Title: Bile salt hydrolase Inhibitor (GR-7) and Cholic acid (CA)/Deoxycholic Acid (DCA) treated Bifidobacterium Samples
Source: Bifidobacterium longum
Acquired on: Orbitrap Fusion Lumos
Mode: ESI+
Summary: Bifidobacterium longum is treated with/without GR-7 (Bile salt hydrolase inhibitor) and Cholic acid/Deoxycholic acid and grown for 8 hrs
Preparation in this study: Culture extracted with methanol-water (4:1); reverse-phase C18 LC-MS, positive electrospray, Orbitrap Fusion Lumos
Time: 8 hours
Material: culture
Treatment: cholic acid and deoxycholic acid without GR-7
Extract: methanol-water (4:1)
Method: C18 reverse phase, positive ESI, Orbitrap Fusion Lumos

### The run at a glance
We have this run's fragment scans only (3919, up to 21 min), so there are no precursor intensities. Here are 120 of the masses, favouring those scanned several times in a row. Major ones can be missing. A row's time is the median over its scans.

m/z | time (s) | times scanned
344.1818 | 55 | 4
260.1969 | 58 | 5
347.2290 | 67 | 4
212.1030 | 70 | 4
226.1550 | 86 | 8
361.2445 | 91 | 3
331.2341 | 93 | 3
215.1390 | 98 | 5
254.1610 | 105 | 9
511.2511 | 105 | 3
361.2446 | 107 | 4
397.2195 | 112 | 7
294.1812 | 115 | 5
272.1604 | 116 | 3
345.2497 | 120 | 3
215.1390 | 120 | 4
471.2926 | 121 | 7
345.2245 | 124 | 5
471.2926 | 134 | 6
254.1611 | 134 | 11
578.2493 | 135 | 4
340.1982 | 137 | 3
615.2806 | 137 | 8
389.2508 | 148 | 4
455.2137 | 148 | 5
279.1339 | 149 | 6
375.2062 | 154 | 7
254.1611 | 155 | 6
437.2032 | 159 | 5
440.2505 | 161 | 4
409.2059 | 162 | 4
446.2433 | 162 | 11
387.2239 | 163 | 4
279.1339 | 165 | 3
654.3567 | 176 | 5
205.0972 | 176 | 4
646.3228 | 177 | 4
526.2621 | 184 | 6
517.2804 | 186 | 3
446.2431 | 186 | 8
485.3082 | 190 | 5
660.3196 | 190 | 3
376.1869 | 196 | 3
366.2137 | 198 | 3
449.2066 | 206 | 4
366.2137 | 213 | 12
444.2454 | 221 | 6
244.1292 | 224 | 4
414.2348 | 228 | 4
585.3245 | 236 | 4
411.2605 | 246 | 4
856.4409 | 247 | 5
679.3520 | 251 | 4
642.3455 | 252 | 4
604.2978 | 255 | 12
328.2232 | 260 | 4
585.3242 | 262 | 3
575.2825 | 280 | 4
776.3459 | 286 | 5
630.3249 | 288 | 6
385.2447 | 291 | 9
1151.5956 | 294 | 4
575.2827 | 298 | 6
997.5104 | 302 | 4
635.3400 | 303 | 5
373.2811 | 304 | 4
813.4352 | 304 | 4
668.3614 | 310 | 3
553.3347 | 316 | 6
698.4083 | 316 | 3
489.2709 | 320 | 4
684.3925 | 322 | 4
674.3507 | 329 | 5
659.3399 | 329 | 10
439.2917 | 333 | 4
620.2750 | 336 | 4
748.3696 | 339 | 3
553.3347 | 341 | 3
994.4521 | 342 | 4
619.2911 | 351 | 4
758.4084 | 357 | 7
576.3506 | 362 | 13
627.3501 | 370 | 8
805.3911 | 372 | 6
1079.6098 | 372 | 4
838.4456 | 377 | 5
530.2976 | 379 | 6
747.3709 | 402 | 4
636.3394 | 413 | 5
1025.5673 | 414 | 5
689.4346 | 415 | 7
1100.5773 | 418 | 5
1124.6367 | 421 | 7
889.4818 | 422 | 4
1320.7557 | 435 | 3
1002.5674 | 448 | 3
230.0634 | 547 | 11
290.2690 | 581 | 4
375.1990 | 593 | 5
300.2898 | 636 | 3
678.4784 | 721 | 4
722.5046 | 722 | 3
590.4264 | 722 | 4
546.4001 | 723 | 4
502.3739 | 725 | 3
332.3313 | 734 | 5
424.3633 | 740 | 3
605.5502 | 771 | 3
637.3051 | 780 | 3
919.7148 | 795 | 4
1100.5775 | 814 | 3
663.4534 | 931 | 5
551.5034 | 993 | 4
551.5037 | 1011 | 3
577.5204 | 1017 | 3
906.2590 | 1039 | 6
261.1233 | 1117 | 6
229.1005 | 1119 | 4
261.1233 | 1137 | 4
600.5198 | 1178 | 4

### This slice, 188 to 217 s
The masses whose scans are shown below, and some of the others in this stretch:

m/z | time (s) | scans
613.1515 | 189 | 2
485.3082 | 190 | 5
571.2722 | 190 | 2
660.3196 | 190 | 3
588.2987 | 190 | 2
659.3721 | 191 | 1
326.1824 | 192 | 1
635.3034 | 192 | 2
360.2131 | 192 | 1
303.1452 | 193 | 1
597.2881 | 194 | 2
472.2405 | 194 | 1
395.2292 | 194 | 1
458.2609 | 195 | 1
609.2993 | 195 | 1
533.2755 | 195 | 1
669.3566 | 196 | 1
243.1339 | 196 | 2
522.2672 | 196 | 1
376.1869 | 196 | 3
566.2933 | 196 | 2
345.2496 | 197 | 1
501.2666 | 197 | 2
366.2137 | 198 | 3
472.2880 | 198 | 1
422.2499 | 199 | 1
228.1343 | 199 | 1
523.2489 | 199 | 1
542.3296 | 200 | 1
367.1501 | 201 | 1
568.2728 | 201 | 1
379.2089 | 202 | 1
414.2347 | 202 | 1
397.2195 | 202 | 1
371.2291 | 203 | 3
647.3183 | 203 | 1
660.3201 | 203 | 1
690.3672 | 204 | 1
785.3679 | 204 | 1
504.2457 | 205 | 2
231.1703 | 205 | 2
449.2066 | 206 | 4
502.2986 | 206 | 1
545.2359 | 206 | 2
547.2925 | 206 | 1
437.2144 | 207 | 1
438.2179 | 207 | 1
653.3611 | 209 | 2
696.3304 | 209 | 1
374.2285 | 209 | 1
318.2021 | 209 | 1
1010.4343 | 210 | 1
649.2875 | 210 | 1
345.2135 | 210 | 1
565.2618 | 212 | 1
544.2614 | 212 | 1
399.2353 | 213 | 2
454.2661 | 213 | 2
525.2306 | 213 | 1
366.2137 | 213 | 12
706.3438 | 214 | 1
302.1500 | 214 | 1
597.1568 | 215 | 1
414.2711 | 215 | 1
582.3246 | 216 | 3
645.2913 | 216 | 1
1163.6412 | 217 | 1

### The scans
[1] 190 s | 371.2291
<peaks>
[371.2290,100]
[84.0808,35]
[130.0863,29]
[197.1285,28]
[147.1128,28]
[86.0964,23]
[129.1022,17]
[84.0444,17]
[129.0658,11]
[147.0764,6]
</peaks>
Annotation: Level 3: related to the [M+H]+ ion of PyroGlu-Pro-Lys, NCCCCC(NC(=O)C1CCCN1C(=O)C1CCC(=O)N1)C(=O)O, with +CH4 (+16.0313 Da). (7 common, 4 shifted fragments) Formula C17H30N4O5, [M+H]+. The scaffold is a hypothesis.
Assigned peaks:
  84.0444 C4H6NO+
  84.0808 C5H10N+
  86.0964 C5H12N+
  129.1022 C6H13N2O+
  130.0863 C6H12NO2+
  147.1128 C6H15N2O2+
  197.1285 C10H17N2O2+
  371.2290 C17H31N4O5+ (precursor)

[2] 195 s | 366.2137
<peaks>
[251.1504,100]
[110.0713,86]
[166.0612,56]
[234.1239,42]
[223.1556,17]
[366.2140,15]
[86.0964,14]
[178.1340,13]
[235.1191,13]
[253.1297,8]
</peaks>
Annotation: [M+H]+ of C17H27N5O4; a weak lead is CC(C)CC(N)C(=O)NC(Cc1cnc[nH]1)C(=O)N1CCCC1C(=O)O or something close to it.
Possible structures for C17H27N5O4 [M+H]+ (probability):
  CC(C)CC(N)C(=O)NC(Cc1cnc[nH]1)C(=O)N1CCCC1C(=O)O (0.39)
  CCC(C)C(N)C(=O)NC(Cc1cnc[nH]1)C(=O)N1CCCC1C(=O)O (0.17)
  not listed (0.44)
Assigned peaks:
  86.0964 C5H12N+
  110.0713 C5H8N3+
  166.0612 C7H8N3O2+
  178.1340 C10H16N3+
  223.1556 C11H19N4O+
  234.1239 C12H16N3O2+
  235.1191 C11H15N4O2+
  251.1504 C12H19N4O2+
  253.1297 C11H17N4O3+
  366.2140 C17H28N5O4+ (precursor)

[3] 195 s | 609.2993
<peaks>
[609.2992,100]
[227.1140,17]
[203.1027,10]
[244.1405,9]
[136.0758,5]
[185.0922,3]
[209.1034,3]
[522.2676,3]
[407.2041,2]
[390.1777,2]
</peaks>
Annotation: Likely formula C26H40N8O9 ([M+H]+, ion C26H41N8O9+). Likely class: Polypeptides.
Possible structures for C26H40N8O9 [M+H]+ (probability):
  N=C(N)NCCCC(NC(=O)C(N)CO)C(=O)NC(Cc1ccc(O)cc1)C(=O)N1CCCC1C(=O)NC(CO)C(=O)O (in silico) (0.14)
  not listed (0.86)
Assigned peaks:
  136.0758 C8H10NO+
  185.0922 C8H13N2O3+
  203.1027 C8H15N2O4+
  209.1034 C9H13N4O2+
  227.1140 C9H15N4O3+
  244.1405 C9H18N5O3+
  390.1777 C18H24N5O5+
  407.2041 C18H27N6O5+
  522.2676 C23H36N7O7+ (C3H5NO2 lost)
  609.2992 C26H41N8O9+ (precursor)

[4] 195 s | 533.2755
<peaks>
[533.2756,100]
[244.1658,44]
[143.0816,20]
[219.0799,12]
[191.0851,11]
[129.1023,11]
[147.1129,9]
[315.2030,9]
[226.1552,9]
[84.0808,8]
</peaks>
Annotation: Likely formula C22H40N6O7S ([M+H]+, ion C22H41N6O7S+).
Assigned peaks:
  84.0808 C5H10N+
  129.1023 C6H13N2O+
  143.0816 C6H11N2O2+
  147.1129 C6H15N2O2+
  226.1552 C11H20N3O2+
  244.1658 C11H22N3O3+
  315.2030 C14H27N4O4+
  533.2756 C22H41N6O7S+ (precursor)

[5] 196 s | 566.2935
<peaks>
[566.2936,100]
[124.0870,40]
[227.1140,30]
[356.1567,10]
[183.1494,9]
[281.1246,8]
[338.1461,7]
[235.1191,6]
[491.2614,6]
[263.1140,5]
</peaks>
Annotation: Likely formula C25H39N7O8 ([M+H]+, ion C25H40N7O8+).
Assigned peaks:
  124.0870 C6H10N3+
  183.1494 C10H19N2O+
  227.1140 C9H15N4O3+
  235.1191 C11H15N4O2+
  263.1140 C12H15N4O3+
  281.1246 C12H17N4O4+
  338.1461 C14H20N5O5+
  356.1567 C14H22N5O6+
  491.2614 C23H35N6O6+ (C2H5NO2 lost)
  566.2936 C25H40N7O8+ (precursor)

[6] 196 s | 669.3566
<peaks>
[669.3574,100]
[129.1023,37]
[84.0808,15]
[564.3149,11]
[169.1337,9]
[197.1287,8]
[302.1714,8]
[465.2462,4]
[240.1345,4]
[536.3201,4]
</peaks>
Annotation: Likely formula C29H48N8O10 ([M+H]+, ion C29H49N8O10+). Likely class: Polypeptides.
Possible structures for C29H48N8O10 [M+H]+ (probability):
  CC(C)C(NC(=O)C1CCCN1C(=O)C(CCCCN)NC(=O)C(CCC(N)=O)NC(=O)C1CCC(=O)N1)C(=O)NC(CO)C(=O)O (in silico) (0.16)
  not listed (0.84)
Assigned peaks:
  84.0808 C5H10N+
  129.1023 C6H13N2O+
  169.1337 C9H17N2O+
  197.1287 C10H17N2O2+
  240.1345 C11H18N3O3+
  465.2462 C21H33N6O6+
  669.3574 C29H49N8O10+ (precursor)

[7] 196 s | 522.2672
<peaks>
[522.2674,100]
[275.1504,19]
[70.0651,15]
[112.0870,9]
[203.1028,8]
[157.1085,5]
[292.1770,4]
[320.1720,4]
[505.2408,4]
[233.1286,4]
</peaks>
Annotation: Likely formula C23H35N7O7 ([M+H]+, ion C23H36N7O7+). Likely class: Polypeptides.
Possible structures for C23H35N7O7 [M+H]+ (probability):
  N=C(N)NCCCC(N)C(=O)NC(Cc1ccc(O)cc1)C(=O)N1CCCC1C(=O)NC(CO)C(=O)O (in silico) (0.17)
  not listed (0.83)
Assigned peaks:
  70.0651 C4H8N+
  112.0870 C5H10N3+
  157.1085 C6H13N4O+
  233.1286 C13H17N2O2+
  275.1504 C14H19N4O2+
  292.1770 C14H22N5O2+
  320.1720 C15H22N5O3+
  505.2408 C23H33N6O7+ (NH3 lost)
  522.2674 C23H36N7O7+ (precursor)

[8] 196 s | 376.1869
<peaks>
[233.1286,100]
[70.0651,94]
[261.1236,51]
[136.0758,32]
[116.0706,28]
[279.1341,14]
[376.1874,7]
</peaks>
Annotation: Likely formula C19H25N3O5 ([M+H]+, ion C19H26N3O5+).
Possible structures for C19H25N3O5 [M+H]+ (probability):
  Pro-Tyr-Pro, O=C(NC(Cc1ccc(O)cc1)C(=O)N1CCCC1C(=O)O)C1CCCN1 (0.46)
  Tyr-Pro-Pro, NC(Cc1ccc(O)cc1)C(=O)N1CCCC1C(=O)N1CCCC1C(=O)O (0.06)
  not listed (0.48)
Assigned peaks:
  70.0651 C4H8N+
  116.0706 C5H10NO2+
  136.0758 C8H10NO+
  233.1286 C13H17N2O2+
  261.1236 C14H17N2O3+
  279.1341 C14H19N2O4+ (C5H7NO lost)
  376.1874 C19H26N3O5+ (precursor)

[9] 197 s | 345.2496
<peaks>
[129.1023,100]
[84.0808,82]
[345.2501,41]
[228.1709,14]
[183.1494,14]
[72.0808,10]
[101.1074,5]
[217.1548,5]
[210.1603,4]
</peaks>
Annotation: Likely formula C16H32N4O4 ([M+H]+, ion C16H33N4O4+). Likely class: Polypeptides.
Assigned peaks:
  72.0808 C4H10N+
  84.0808 C5H10N+
  101.1074 C5H13N2+
  129.1023 C6H13N2O+
  183.1494 C10H19N2O+
  210.1603 C11H20N3O+
  217.1548 C10H21N2O3+
  228.1709 C11H22N3O2+
  345.2501 C16H33N4O4+ (precursor)

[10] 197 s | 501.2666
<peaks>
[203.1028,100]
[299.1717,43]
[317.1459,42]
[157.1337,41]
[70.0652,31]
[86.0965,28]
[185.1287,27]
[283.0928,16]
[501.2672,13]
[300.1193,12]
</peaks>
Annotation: Likely formula C21H36N6O8 ([M+H]+, ion C21H37N6O8+).
Assigned peaks:
  70.0652 C4H8N+
  86.0965 C5H12N+
  157.1337 C8H17N2O+
  185.1287 C9H17N2O2+
  283.0928 C12H15N2O6+
  299.1717 C13H23N4O4+
  300.1193 C12H18N3O6+
  317.1459 C12H21N4O6+
  501.2672 C21H37N6O8+ (precursor)

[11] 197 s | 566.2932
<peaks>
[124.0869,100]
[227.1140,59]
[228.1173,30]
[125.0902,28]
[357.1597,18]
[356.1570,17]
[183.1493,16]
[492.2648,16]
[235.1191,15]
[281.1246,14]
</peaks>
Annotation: Likely formula C25H39N7O8 ([M+H]+, ion C25H40N7O8+).
Assigned peaks:
  124.0869 C6H10N3+
  183.1493 C10H19N2O+
  227.1140 C9H15N4O3+
  235.1191 C11H15N4O2+
  281.1246 C12H17N4O4+
  356.1570 C14H22N5O6+

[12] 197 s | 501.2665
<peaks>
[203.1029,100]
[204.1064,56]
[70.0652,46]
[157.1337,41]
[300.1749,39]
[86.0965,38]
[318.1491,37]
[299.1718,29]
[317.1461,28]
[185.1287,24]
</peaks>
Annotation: Likely formula C21H36N6O8 ([M+H]+, ion C21H37N6O8+).
Assigned peaks:
  70.0652 C4H8N+
  86.0965 C5H12N+
  157.1337 C8H17N2O+
  185.1287 C9H17N2O2+
  299.1718 C13H23N4O4+
  317.1461 C12H21N4O6+

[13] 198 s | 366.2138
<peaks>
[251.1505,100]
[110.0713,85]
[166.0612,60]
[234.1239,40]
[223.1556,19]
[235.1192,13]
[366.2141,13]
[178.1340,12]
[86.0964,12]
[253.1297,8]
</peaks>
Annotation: [M+H]+ of C17H27N5O4; a weak lead is CC(C)CC(N)C(=O)NC(Cc1cnc[nH]1)C(=O)N1CCCC1C(=O)O or something close to it.
Possible structures for C17H27N5O4 [M+H]+ (probability):
  CC(C)CC(N)C(=O)NC(Cc1cnc[nH]1)C(=O)N1CCCC1C(=O)O (0.39)
  CCC(C)C(N)C(=O)NC(Cc1cnc[nH]1)C(=O)N1CCCC1C(=O)O (0.17)
  not listed (0.44)
Assigned peaks:
  86.0964 C5H12N+
  110.0713 C5H8N3+
  166.0612 C7H8N3O2+
  178.1340 C10H16N3+
  223.1556 C11H19N4O+
  234.1239 C12H16N3O2+
  235.1192 C11H15N4O2+
  251.1505 C12H19N4O2+
  253.1297 C11H17N4O3+
  366.2141 C17H28N5O4+ (precursor)

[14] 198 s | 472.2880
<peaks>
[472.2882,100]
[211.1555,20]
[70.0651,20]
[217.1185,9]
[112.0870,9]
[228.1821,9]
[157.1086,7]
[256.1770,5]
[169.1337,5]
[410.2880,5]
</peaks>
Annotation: Likely formula C20H37N7O6 ([M+H]+, ion C20H38N7O6+).
Possible structures for C20H37N7O6 [M+H]+ (probability):
  CC(C)C(NC(=O)C(N)CCCNC(=N)N)C(=O)N1CCCC1C(=O)NC(C(=O)O)C(C)O (in silico) (0.15)
  not listed (0.85)
Assigned peaks:
  70.0651 C4H8N+
  112.0870 C5H10N3+
  157.1086 C6H13N4O+
  169.1337 C9H17N2O+
  211.1555 C10H19N4O+
  228.1821 C10H22N5O+
  256.1770 C11H22N5O2+
  410.2880 C19H36N7O3+ (CH2O3 lost)
  472.2882 C20H38N7O6+ (precursor)

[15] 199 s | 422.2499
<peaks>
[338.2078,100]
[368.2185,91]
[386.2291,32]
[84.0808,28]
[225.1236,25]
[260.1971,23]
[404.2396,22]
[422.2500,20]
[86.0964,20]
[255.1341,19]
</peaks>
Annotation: Likely formula C18H35N3O8 ([M+H]+, ion C18H36N3O8+).
Assigned peaks:
  84.0808 C5H10N+
  86.0964 C5H12N+
  225.1236 C11H17N2O3+
  260.1971 C12H26N3O3+
  338.2078 C17H28N3O4+
  368.2185 C18H30N3O5+ (3 H2O lost)
  386.2291 C18H32N3O6+ (2 H2O lost)
  404.2396 C18H34N3O7+ (H2O lost)
  422.2500 C18H36N3O8+ (precursor)

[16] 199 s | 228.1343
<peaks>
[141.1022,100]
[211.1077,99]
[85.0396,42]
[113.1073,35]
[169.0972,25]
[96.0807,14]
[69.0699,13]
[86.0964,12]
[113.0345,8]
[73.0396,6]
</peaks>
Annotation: Likely formula C10H17N3O3 ([M+H]+, ion C10H18N3O3+).
Possible structures for C10H17N3O3 [M+H]+ (probability):
  Cordycedipeptide A, CCC(C)C1NC(=O)C(CC(N)=O)NC1=O (0.39)
  CC(C)CC1NC(=O)C(CC(N)=O)NC1=O (0.20)
  not listed (0.41)
Assigned peaks:
  69.0699 C5H9+
  73.0396 C2H5N2O+
  85.0396 C3H5N2O+
  86.0964 C5H12N+
  96.0807 C6H10N+
  113.0345 C4H5N2O2+
  113.1073 C6H13N2+
  141.1022 C7H13N2O+ (C3H5NO2 lost)
  169.0972 C8H13N2O2+ (C2H5NO lost)
  211.1077 C10H15N2O3+ (NH3 lost)

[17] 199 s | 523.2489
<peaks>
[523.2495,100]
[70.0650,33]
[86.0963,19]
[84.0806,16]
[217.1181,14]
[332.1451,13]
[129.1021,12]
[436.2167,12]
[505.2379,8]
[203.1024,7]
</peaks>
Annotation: Appears at about the same time as scan 10, and the two masses fit one molecule, C21H36N6O8, as [M+H]+ there and [M+Na]+ here. That would make the ion C21H36N6NaO8+.
Assigned peaks:
  70.0650 C4H8N+
  84.0806 C5H10N+
  86.0963 C5H12N+
  129.1021 C6H13N2O+
  217.1181 C9H17N2O4+
  332.1451 C13H22N3O7+
  436.2167 C18H31N5NaO6+ (C3H5NO2 lost)
  505.2379 C21H34N6NaO7+ (H2O lost)
  523.2495 C21H36N6NaO8+ (precursor)

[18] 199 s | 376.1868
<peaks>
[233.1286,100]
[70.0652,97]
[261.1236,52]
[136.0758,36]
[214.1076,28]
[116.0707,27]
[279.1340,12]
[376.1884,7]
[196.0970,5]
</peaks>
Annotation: Likely formula C19H25N3O5 ([M+H]+, ion C19H26N3O5+).
Possible structures for C19H25N3O5 [M+H]+ (probability):
  Pro-Tyr-Pro, O=C(NC(Cc1ccc(O)cc1)C(=O)N1CCCC1C(=O)O)C1CCCN1 (0.46)
  Tyr-Pro-Pro, NC(Cc1ccc(O)cc1)C(=O)N1CCCC1C(=O)N1CCCC1C(=O)O (0.06)
  not listed (0.48)
Assigned peaks:
  70.0652 C4H8N+
  116.0707 C5H10NO2+
  136.0758 C8H10NO+
  196.0970 C10H14NO3+
  214.1076 C10H16NO4+
  233.1286 C13H17N2O2+
  261.1236 C14H17N2O3+
  279.1340 C14H19N2O4+ (C5H7NO lost)
  376.1884 C19H26N3O5+ (precursor)

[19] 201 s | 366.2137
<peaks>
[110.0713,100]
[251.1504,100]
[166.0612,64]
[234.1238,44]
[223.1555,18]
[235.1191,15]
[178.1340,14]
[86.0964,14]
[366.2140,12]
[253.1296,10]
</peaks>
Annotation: [M+H]+ of C17H27N5O4; a weak lead is CC(C)CC(N)C(=O)NC(Cc1cnc[nH]1)C(=O)N1CCCC1C(=O)O or something close to it.
Possible structures for C17H27N5O4 [M+H]+ (probability):
  CC(C)CC(N)C(=O)NC(Cc1cnc[nH]1)C(=O)N1CCCC1C(=O)O (0.39)
  CCC(C)C(N)C(=O)NC(Cc1cnc[nH]1)C(=O)N1CCCC1C(=O)O (0.17)
  not listed (0.44)
Assigned peaks:
  86.0964 C5H12N+
  110.0713 C5H8N3+
  166.0612 C7H8N3O2+
  178.1340 C10H16N3+
  223.1555 C11H19N4O+
  234.1238 C12H16N3O2+
  235.1191 C11H15N4O2+
  251.1504 C12H19N4O2+
  253.1296 C11H17N4O3+
  366.2140 C17H28N5O4+ (precursor)

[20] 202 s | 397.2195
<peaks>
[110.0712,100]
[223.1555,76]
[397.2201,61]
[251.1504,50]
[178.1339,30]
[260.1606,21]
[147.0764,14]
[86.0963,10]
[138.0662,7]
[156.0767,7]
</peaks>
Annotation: [M+H]+ of C17H28N6O5; a weak lead is CCC(C)C(NC(=O)C(N)Cc1cnc[nH]1)C(=O)NC(CCC(N)=O)C(=O)O or something close to it.
Possible structures for C17H28N6O5 [M+H]+ (probability):
  CCC(C)C(NC(=O)C(N)Cc1cnc[nH]1)C(=O)NC(CCC(N)=O)C(=O)O (0.09)
  CC(C)CC(NC(=O)C(N)Cc1cnc[nH]1)C(=O)NC(CCC(N)=O)C(=O)O (0.09)
  not listed (0.82)
Assigned peaks:
  86.0963 C5H12N+
  110.0712 C5H8N3+
  138.0662 C6H8N3O+
  147.0764 C5H11N2O3+
  156.0767 C6H10N3O2+
  178.1339 C10H16N3+
  223.1555 C11H19N4O+
  251.1504 C12H19N4O2+
  260.1606 C11H22N3O4+
  397.2201 C17H29N6O5+ (precursor)

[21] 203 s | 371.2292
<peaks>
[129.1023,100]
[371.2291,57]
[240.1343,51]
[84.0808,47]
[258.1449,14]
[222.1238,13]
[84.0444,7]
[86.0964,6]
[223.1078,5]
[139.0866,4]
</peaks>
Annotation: The ion is C17H31N4O5+.
Possible structures (probability):
  Glu-Lys-Leu, CC(C)CC(NC(=O)C(CCCCN)NC(=O)C(N)CCC(=O)O)C(=O)O as [M+H-H2O]+ (0.06)
  CC(C)CC(NC(=O)C(CCCCN)NC(=O)C1CCC(=O)N1)C(=O)O as [M+H]+ (in silico) (0.04)
  Glu-Lys-Ile, CCC(C)C(NC(=O)C(CCCCN)NC(=O)C(N)CCC(=O)O)C(=O)O as [M+H-H2O]+ (0.04)
  not listed (0.86)
Assigned peaks:
  84.0444 C4H6NO+
  84.0808 C5H10N+
  86.0964 C5H12N+
  129.1023 C6H13N2O+
  139.0866 C7H11N2O+
  222.1238 C11H16N3O2+
  223.1078 C11H15N2O3+
  240.1343 C11H18N3O3+
  258.1449 C11H20N3O4+
  371.2291 C17H31N4O5+ (precursor)

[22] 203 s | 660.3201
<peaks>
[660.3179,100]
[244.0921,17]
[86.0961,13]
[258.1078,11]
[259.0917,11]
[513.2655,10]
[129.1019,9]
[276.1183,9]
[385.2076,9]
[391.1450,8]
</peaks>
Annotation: Likely formula C27H45N7O12 ([M+H]+, ion C27H46N7O12+).
Assigned peaks:
  86.0961 C5H12N+
  129.1019 C6H13N2O+
  244.0921 C9H14N3O5+
  258.1078 C10H16N3O5+
  259.0917 C10H15N2O6+
  276.1183 C10H18N3O6+
  391.1450 C14H23N4O9+
  660.3179 C27H46N7O12+ (precursor)

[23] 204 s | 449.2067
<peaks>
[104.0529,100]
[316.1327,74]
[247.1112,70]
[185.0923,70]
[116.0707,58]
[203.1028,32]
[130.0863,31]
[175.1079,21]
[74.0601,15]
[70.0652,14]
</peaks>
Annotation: [M+H]+ of C18H32N4O7S; a weak lead is CSCCC(NC(=O)C(NC(=O)C(N)C(C)O)C(C)O)C(=O)N1CCCC1C(=O)O or something close to it.
Assigned peaks:
  70.0652 C4H8N+
  74.0601 C3H8NO+
  104.0529 C4H10NS+
  116.0707 C5H10NO2+
  130.0863 C6H12NO2+
  175.1079 C7H15N2O3+
  185.0923 C8H13N2O3+
  203.1028 C8H15N2O4+
  247.1112 C10H19N2O3S+
  316.1327 C13H22N3O4S+

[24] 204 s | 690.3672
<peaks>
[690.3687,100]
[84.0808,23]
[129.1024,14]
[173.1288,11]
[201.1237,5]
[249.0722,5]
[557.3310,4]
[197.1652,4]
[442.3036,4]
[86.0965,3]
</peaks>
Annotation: Likely formula C29H51N7O12 ([M+H]+, ion C29H52N7O12+).
Assigned peaks:
  84.0808 C5H10N+
  86.0965 C5H12N+
  129.1024 C6H13N2O+
  173.1288 C8H17N2O2+
  197.1652 C11H21N2O+
  201.1237 C9H17N2O3+
  690.3687 C29H52N7O12+ (precursor)

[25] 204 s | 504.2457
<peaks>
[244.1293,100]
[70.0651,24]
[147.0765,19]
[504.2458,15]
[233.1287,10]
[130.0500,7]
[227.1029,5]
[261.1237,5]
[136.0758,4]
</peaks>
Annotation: Likely formula C24H33N5O7 ([M+H]+, ion C24H34N5O7+).
Possible structures for C24H33N5O7 [M+H]+ (probability):
  NC(=O)CCC(NC(=O)C1CCCN1C(=O)C(Cc1ccc(O)cc1)NC(=O)C1CCCN1)C(=O)O (in silico) (0.23)
  not listed (0.77)
Assigned peaks:
  70.0651 C4H8N+
  130.0500 C5H8NO3+
  136.0758 C8H10NO+
  147.0765 C5H11N2O3+
  227.1029 C10H15N2O4+
  233.1287 C13H17N2O2+
  244.1293 C10H18N3O4+
  261.1237 C14H17N2O3+
  504.2458 C24H34N5O7+ (precursor)

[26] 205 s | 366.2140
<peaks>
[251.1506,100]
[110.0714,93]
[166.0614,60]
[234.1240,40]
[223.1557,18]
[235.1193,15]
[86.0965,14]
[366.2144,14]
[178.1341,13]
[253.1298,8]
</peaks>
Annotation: [M+H]+ of C17H27N5O4; a weak lead is CC(C)CC(N)C(=O)NC(Cc1cnc[nH]1)C(=O)N1CCCC1C(=O)O or something close to it.
Possible structures for C17H27N5O4 [M+H]+ (probability):
  CC(C)CC(N)C(=O)NC(Cc1cnc[nH]1)C(=O)N1CCCC1C(=O)O (0.39)
  CCC(C)C(N)C(=O)NC(Cc1cnc[nH]1)C(=O)N1CCCC1C(=O)O (0.17)
  not listed (0.44)
Assigned peaks:
  86.0965 C5H12N+
  110.0714 C5H8N3+
  166.0614 C7H8N3O2+
  178.1341 C10H16N3+
  223.1557 C11H19N4O+
  234.1240 C12H16N3O2+
  235.1193 C11H15N4O2+
  251.1506 C12H19N4O2+
  253.1298 C11H17N4O3+
  366.2144 C17H28N5O4+ (precursor)

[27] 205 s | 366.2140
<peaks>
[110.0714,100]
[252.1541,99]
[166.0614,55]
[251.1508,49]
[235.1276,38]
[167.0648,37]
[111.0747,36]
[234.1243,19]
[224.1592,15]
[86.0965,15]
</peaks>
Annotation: [M+H]+ of C17H27N5O4; a weak lead is CCC(C)C(N)C(=O)NC(Cc1cnc[nH]1)C(=O)N1CCCC1C(=O)O or something close to it.
Possible structures for C17H27N5O4 [M+H]+ (probability):
  CCC(C)C(N)C(=O)NC(Cc1cnc[nH]1)C(=O)N1CCCC1C(=O)O (0.29)
  CC(C)CC(N)C(=O)NC(Cc1cnc[nH]1)C(=O)N1CCCC1C(=O)O (0.03)
  not listed (0.68)
Assigned peaks:
  86.0965 C5H12N+
  110.0714 C5H8N3+
  166.0614 C7H8N3O2+
  234.1243 C12H16N3O2+
  251.1508 C12H19N4O2+

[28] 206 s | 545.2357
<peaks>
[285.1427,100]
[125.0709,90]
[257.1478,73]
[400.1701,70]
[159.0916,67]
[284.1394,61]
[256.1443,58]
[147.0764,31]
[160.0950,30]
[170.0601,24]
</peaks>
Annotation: Tentative composition C25H33N6O8+.
Assigned peaks:
  125.0709 C6H9N2O+
  147.0764 C5H11N2O3+
  159.0916 C10H11N2+
  170.0601 C11H8NO+
  256.1443 C15H18N3O+
  257.1478 C10H19N5O3+•
  284.1394 C16H18N3O2+
  285.1427 C11H19N5O4+•

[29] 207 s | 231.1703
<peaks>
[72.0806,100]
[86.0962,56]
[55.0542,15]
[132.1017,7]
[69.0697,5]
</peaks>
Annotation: Likely formula C11H22N2O3 ([M+H]+, ion C11H23N2O3+).
Possible structures for C11H22N2O3 [M+H]+ (probability):
  Valylleucine, CC(C)CC(NC(=O)C(N)C(C)C)C(=O)O (0.08)
  ValylIsoleucine, CCC(C)C(NC(=O)C(N)C(C)C)C(=O)O (0.05)
  not listed (0.87)
Assigned peaks:
  55.0542 C4H7+
  69.0697 C5H9+
  72.0806 C4H10N+
  86.0962 C5H12N+
  132.1017 C6H14NO2+ (C5H9NO lost)

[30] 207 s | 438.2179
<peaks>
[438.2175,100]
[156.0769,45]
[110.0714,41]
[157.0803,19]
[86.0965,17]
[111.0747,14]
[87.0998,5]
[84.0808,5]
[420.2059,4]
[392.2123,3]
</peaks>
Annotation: Likely formula C19H30N6O7 ([M+H-H2O]+, ion C19H29N6O6+). The selected precursor is its M+1 isotope peak.

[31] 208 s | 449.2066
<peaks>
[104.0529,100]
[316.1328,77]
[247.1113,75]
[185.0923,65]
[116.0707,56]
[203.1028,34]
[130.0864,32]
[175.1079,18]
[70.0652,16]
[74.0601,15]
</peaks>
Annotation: [M+H]+ of C18H32N4O7S; a weak lead is CSCCC(NC(=O)C(NC(=O)C(N)C(C)O)C(C)O)C(=O)N1CCCC1C(=O)O or something close to it.
Assigned peaks:
  70.0652 C4H8N+
  74.0601 C3H8NO+
  104.0529 C4H10NS+
  116.0707 C5H10NO2+
  130.0864 C6H12NO2+
  175.1079 C7H15N2O3+
  185.0923 C8H13N2O3+
  203.1028 C8H15N2O4+
  247.1113 C10H19N2O3S+
  316.1328 C13H22N3O4S+

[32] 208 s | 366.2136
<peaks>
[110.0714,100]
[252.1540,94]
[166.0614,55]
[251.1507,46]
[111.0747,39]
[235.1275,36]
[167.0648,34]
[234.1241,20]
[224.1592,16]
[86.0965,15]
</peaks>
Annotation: [M+H]+ of C17H27N5O4; a weak lead is CCC(C)C(N)C(=O)NC(Cc1cnc[nH]1)C(=O)N1CCCC1C(=O)O or something close to it.
Possible structures for C17H27N5O4 [M+H]+ (probability):
  CCC(C)C(N)C(=O)NC(Cc1cnc[nH]1)C(=O)N1CCCC1C(=O)O (0.29)
  CC(C)CC(N)C(=O)NC(Cc1cnc[nH]1)C(=O)N1CCCC1C(=O)O (0.03)
  not listed (0.68)
Assigned peaks:
  86.0965 C5H12N+
  110.0714 C5H8N3+
  166.0614 C7H8N3O2+
  234.1241 C12H16N3O2+
  251.1507 C12H19N4O2+

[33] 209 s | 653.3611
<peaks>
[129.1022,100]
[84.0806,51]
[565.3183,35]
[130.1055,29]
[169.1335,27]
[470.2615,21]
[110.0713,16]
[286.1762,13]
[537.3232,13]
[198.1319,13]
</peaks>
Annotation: Likely formula C29H48N8O9 ([M+H]+, ion C29H49N8O9+). This scan alone may not settle the call.
Assigned peaks:
  84.0806 C5H10N+
  110.0713 C5H8N3+
  129.1022 C6H13N2O+
  169.1335 C9H17N2O+
  286.1762 C13H24N3O4+
  470.2615 C21H36N5O7+
  537.3232 C22H45N6O9+

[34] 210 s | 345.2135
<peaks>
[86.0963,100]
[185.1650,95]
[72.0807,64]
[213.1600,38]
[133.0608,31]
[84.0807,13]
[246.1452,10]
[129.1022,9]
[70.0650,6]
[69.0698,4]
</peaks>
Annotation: Likely formula C15H28N4O5 ([M+H]+, ion C15H29N4O5+).
Possible structures for C15H28N4O5 [M+H]+ (probability):
  Val-Leu-Asn, CC(C)CC(NC(=O)C(N)C(C)C)C(=O)NC(CC(N)=O)C(=O)O (0.21)
  Val-Ile-Asn, CCC(C)C(NC(=O)C(N)C(C)C)C(=O)NC(CC(N)=O)C(=O)O (0.08)
  not listed (0.71)
Assigned peaks:
  69.0698 C5H9+
  70.0650 C4H8N+
  72.0807 C4H10N+
  84.0807 C5H10N+
  86.0963 C5H12N+
  129.1022 C6H13N2O+
  133.0608 C4H9N2O3+
  185.1650 C10H21N2O+
  213.1600 C11H21N2O2+
  246.1452 C10H20N3O4+ (C5H9NO lost)

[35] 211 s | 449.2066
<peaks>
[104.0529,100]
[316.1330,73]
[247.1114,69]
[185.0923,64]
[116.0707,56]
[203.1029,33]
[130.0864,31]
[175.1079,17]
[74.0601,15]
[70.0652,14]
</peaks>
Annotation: [M+H]+ of C18H32N4O7S; a weak lead is CSCCC(NC(=O)C(NC(=O)C(N)C(C)O)C(C)O)C(=O)N1CCCC1C(=O)O or something close to it.
Assigned peaks:
  70.0652 C4H8N+
  74.0601 C3H8NO+
  104.0529 C4H10NS+
  116.0707 C5H10NO2+
  130.0864 C6H12NO2+
  175.1079 C7H15N2O3+
  185.0923 C8H13N2O3+
  203.1029 C8H15N2O4+
  247.1114 C10H19N2O3S+
  316.1330 C13H22N3O4S+

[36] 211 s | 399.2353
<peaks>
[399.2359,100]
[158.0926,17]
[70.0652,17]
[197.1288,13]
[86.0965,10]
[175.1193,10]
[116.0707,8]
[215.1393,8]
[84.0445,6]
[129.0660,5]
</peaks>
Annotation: Likely formula C17H30N6O5 ([M+H]+, ion C17H31N6O5+).
Possible structures for C17H30N6O5 [M+H]+ (probability):
  CC(C)CC(NC(=O)C1CCC(=O)N1)C(=O)NC(CCCN=C(N)N)C(=O)O (0.45)
  Pyroglutamylisoleucylarginine, CCC(C)C(NC(=O)C1CCC(=O)N1)C(=O)NC(CCCN=C(N)N)C(=O)O (0.12)
  not listed (0.43)
Assigned peaks:
  70.0652 C4H8N+
  84.0445 C4H6NO+
  86.0965 C5H12N+
  116.0707 C5H10NO2+
  129.0660 C5H9N2O2+
  158.0926 C6H12N3O2+
  175.1193 C6H15N4O2+
  197.1288 C10H17N2O2+
  215.1393 C10H19N2O3+
  399.2359 C17H31N6O5+ (precursor)

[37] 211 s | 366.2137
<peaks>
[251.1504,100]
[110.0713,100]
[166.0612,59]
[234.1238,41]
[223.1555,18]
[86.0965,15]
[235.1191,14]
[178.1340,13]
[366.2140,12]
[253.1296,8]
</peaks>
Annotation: [M+H]+ of C17H27N5O4; a weak lead is CC(C)CC(N)C(=O)NC(Cc1cnc[nH]1)C(=O)N1CCCC1C(=O)O or something close to it.
Possible structures for C17H27N5O4 [M+H]+ (probability):
  CC(C)CC(N)C(=O)NC(Cc1cnc[nH]1)C(=O)N1CCCC1C(=O)O (0.39)
  CCC(C)C(N)C(=O)NC(Cc1cnc[nH]1)C(=O)N1CCCC1C(=O)O (0.17)
  not listed (0.44)
Assigned peaks:
  86.0965 C5H12N+
  110.0713 C5H8N3+
  166.0612 C7H8N3O2+
  178.1340 C10H16N3+
  223.1555 C11H19N4O+
  234.1238 C12H16N3O2+
  235.1191 C11H15N4O2+
  251.1504 C12H19N4O2+
  253.1296 C11H17N4O3+
  366.2140 C17H28N5O4+ (precursor)

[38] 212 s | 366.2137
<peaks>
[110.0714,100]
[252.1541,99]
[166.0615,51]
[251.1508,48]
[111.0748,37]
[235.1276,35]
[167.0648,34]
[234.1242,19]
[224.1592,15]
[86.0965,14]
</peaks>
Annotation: [M+H]+ of C17H27N5O4; a weak lead is CCC(C)C(N)C(=O)NC(Cc1cnc[nH]1)C(=O)N1CCCC1C(=O)O or something close to it.
Possible structures for C17H27N5O4 [M+H]+ (probability):
  CCC(C)C(N)C(=O)NC(Cc1cnc[nH]1)C(=O)N1CCCC1C(=O)O (0.29)
  CC(C)CC(N)C(=O)NC(Cc1cnc[nH]1)C(=O)N1CCCC1C(=O)O (0.03)
  not listed (0.68)
Assigned peaks:
  86.0965 C5H12N+
  110.0714 C5H8N3+
  166.0615 C7H8N3O2+
  234.1242 C12H16N3O2+
  251.1508 C12H19N4O2+

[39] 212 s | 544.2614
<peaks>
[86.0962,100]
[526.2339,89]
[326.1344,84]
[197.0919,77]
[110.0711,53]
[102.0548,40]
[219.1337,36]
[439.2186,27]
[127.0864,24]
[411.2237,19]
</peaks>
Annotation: Tentative composition C23H38N5O10+.
Assigned peaks:
  86.0962 C5H12N+
  102.0548 C4H8NO2+
  110.0711 C5H8N3+
  127.0864 C6H11N2O+
  197.0919 C9H13N2O3+
  219.1337 C9H19N2O4+
  326.1344 C14H20N3O6+
  411.2237 C19H31N4O6+
  439.2186 C20H31N4O7+

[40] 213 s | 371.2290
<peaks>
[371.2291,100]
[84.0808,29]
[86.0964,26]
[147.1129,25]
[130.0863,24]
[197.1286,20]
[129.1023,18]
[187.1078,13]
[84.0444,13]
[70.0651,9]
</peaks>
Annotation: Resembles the [M+H]+ spectrum of PyroGlu-Pro-Lys (NCCCCC(NC(=O)C1CCCN1C(=O)C1CCC(=O)N1)C(=O)O, m/z 355.1976); the precursor differs by +CH4. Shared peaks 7, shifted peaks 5. Ion C17H31N4O5+, neutral C17H30N4O5. The link is tentative.
Assigned peaks:
  70.0651 C4H8N+
  84.0444 C4H6NO+
  84.0808 C5H10N+
  86.0964 C5H12N+
  129.1023 C6H13N2O+
  130.0863 C6H12NO2+
  147.1129 C6H15N2O2+
  197.1286 C10H17N2O2+
  371.2291 C17H31N4O5+ (precursor)

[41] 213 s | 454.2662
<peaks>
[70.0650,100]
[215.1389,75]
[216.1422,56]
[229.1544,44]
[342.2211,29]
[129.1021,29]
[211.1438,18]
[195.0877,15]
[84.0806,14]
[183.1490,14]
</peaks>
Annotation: Likely formula C21H35N5O6 ([M+H]+, ion C21H36N5O6+).
Assigned peaks:
  70.0650 C4H8N+
  84.0806 C5H10N+
  129.1021 C6H13N2O+
  183.1490 C10H19N2O+
  195.0877 C8H11N4O2+
  211.1438 C11H19N2O2+
  215.1389 C10H19N2O3+
  229.1544 C11H21N2O3+

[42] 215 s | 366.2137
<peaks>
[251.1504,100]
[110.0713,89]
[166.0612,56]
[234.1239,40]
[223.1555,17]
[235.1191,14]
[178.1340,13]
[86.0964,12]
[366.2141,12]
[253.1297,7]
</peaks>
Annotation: [M+H]+ of C17H27N5O4; a weak lead is CC(C)CC(N)C(=O)NC(Cc1cnc[nH]1)C(=O)N1CCCC1C(=O)O or something close to it.
Possible structures for C17H27N5O4 [M+H]+ (probability):
  CC(C)CC(N)C(=O)NC(Cc1cnc[nH]1)C(=O)N1CCCC1C(=O)O (0.39)
  CCC(C)C(N)C(=O)NC(Cc1cnc[nH]1)C(=O)N1CCCC1C(=O)O (0.17)
  not listed (0.44)
Assigned peaks:
  86.0964 C5H12N+
  110.0713 C5H8N3+
  166.0612 C7H8N3O2+
  178.1340 C10H16N3+
  223.1555 C11H19N4O+
  234.1239 C12H16N3O2+
  235.1191 C11H15N4O2+
  251.1504 C12H19N4O2+
  253.1297 C11H17N4O3+
  366.2141 C17H28N5O4+ (precursor)

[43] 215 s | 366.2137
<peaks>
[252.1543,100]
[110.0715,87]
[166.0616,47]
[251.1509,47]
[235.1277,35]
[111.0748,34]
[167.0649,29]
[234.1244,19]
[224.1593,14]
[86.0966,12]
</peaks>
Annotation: The ion is C17H28N5O4+.
Assigned peaks:
  86.0966 C5H12N+
  110.0715 C5H8N3+
  166.0616 C7H8N3O2+
  224.1593 C8H22N3O4+
  234.1244 C12H16N3O2+
  251.1509 C12H19N4O2+

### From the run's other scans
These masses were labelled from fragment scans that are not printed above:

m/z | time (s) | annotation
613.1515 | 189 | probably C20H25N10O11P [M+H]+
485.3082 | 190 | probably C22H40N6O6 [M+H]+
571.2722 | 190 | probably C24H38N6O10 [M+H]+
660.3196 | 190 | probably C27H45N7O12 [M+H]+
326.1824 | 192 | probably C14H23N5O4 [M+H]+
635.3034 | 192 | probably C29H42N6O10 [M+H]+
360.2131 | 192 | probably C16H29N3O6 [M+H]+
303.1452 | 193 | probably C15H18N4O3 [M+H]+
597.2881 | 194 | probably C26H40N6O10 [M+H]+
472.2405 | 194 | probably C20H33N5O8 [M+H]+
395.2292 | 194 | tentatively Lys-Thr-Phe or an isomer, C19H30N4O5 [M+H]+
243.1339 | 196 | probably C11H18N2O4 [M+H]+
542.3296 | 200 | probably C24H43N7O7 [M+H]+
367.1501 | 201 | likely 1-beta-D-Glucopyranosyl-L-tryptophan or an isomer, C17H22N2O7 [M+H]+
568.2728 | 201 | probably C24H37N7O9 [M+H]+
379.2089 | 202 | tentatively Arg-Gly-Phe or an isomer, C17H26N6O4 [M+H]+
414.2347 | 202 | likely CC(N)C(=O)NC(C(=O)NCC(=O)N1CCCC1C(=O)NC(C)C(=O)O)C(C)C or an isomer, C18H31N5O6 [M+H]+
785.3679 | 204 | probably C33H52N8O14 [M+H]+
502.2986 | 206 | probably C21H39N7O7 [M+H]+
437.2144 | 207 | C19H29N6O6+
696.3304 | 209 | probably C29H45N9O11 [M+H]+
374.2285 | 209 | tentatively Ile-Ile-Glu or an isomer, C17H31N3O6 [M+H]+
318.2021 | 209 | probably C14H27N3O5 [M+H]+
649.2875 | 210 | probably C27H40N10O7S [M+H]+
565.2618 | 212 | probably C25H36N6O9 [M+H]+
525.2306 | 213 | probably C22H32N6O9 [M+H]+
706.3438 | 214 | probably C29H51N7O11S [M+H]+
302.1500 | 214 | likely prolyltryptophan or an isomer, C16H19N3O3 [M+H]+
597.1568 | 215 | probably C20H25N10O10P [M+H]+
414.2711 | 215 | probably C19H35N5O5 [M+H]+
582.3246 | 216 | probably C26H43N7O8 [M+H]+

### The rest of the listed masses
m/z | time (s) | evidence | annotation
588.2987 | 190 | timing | probably [M+NH4]+ of the molecule that gives 571.2722 (C24H38N6O10)
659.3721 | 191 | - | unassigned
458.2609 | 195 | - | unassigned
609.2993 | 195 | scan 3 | probably C26H40N8O9 [M+H]+
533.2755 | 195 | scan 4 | probably C22H40N6O7S [M+H]+
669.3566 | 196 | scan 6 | probably C29H48N8O10 [M+H]+
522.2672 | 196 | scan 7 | probably C23H35N7O7 [M+H]+
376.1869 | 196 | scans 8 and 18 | probably C19H25N3O5 [M+H]+
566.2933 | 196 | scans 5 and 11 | probably C25H39N7O8 [M+H]+
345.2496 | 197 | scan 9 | probably C16H32N4O4 [M+H]+
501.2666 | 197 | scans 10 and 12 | probably C21H36N6O8 [M+H]+
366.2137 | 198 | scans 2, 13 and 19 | tentatively CC(C)CC(N)C(=O)NC(Cc1cnc[nH]1)C(=O)N1CCCC1C(=O)O or an isomer, C17H27N5O4 [M+H]+
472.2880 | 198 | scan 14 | probably C20H37N7O6 [M+H]+
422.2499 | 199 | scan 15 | probably C18H35N3O8 [M+H]+
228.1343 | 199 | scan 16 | probably C10H17N3O3 [M+H]+
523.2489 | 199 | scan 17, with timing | probably [M+Na]+ of the molecule that gives 501.2666 (C21H36N6O8)
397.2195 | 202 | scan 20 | tentatively CCC(C)C(NC(=O)C(N)Cc1cnc[nH]1)C(=O)NC(CCC(N)=O)C(=O)O or an isomer, C17H28N6O5 [M+H]+
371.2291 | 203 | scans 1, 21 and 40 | probably C17H30N4O5 [M+H]+
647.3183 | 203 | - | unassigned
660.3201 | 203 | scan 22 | probably C27H45N7O12 [M+H]+
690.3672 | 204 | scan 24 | probably C29H51N7O12 [M+H]+
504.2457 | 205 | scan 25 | probably C24H33N5O7 [M+H]+
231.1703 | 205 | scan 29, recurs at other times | probably C11H22N2O3 [M+H]+ (perhaps background, or a peak's tail)
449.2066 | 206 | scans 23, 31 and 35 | tentatively CSCCC(NC(=O)C(NC(=O)C(N)C(C)O)C(C)O)C(=O)N1CCCC1C(=O)O or an isomer, C18H32N4O7S [M+H]+
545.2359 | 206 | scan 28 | tentatively C25H33N6O8+
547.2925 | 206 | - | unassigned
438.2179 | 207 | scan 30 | perhaps an isotope peak of C19H29N6O6+
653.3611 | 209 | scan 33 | probably C29H48N8O9 [M+H]+
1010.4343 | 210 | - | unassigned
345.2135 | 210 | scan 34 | probably C15H28N4O5 [M+H]+
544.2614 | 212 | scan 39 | tentatively C23H38N5O10+
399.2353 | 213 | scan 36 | probably C17H30N6O5 [M+H]+
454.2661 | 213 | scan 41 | probably C21H35N5O6 [M+H]+
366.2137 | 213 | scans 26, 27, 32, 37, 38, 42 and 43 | tentatively CC(C)CC(N)C(=O)NC(Cc1cnc[nH]1)C(=O)N1CCCC1C(=O)O or an isomer, C17H27N5O4 [M+H]+
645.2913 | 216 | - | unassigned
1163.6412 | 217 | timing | probably [2M+H]+ of the molecule that gives 582.3246 (C26H43N7O8)

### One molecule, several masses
- At 190 s, 2 masses probably come from one molecule, C24H38N6O10: 571.2722 [M+H]+ and 588.2987 [M+NH4]+.
- At 197 s, 2 masses probably come from one molecule, C21H36N6O8: 501.2666 [M+H]+ and 523.2489 [M+Na]+.
- At 216 s, 2 masses probably come from one molecule, C26H43N7O8: 582.3246 [M+H]+ and 1163.6412 [2M+H]+.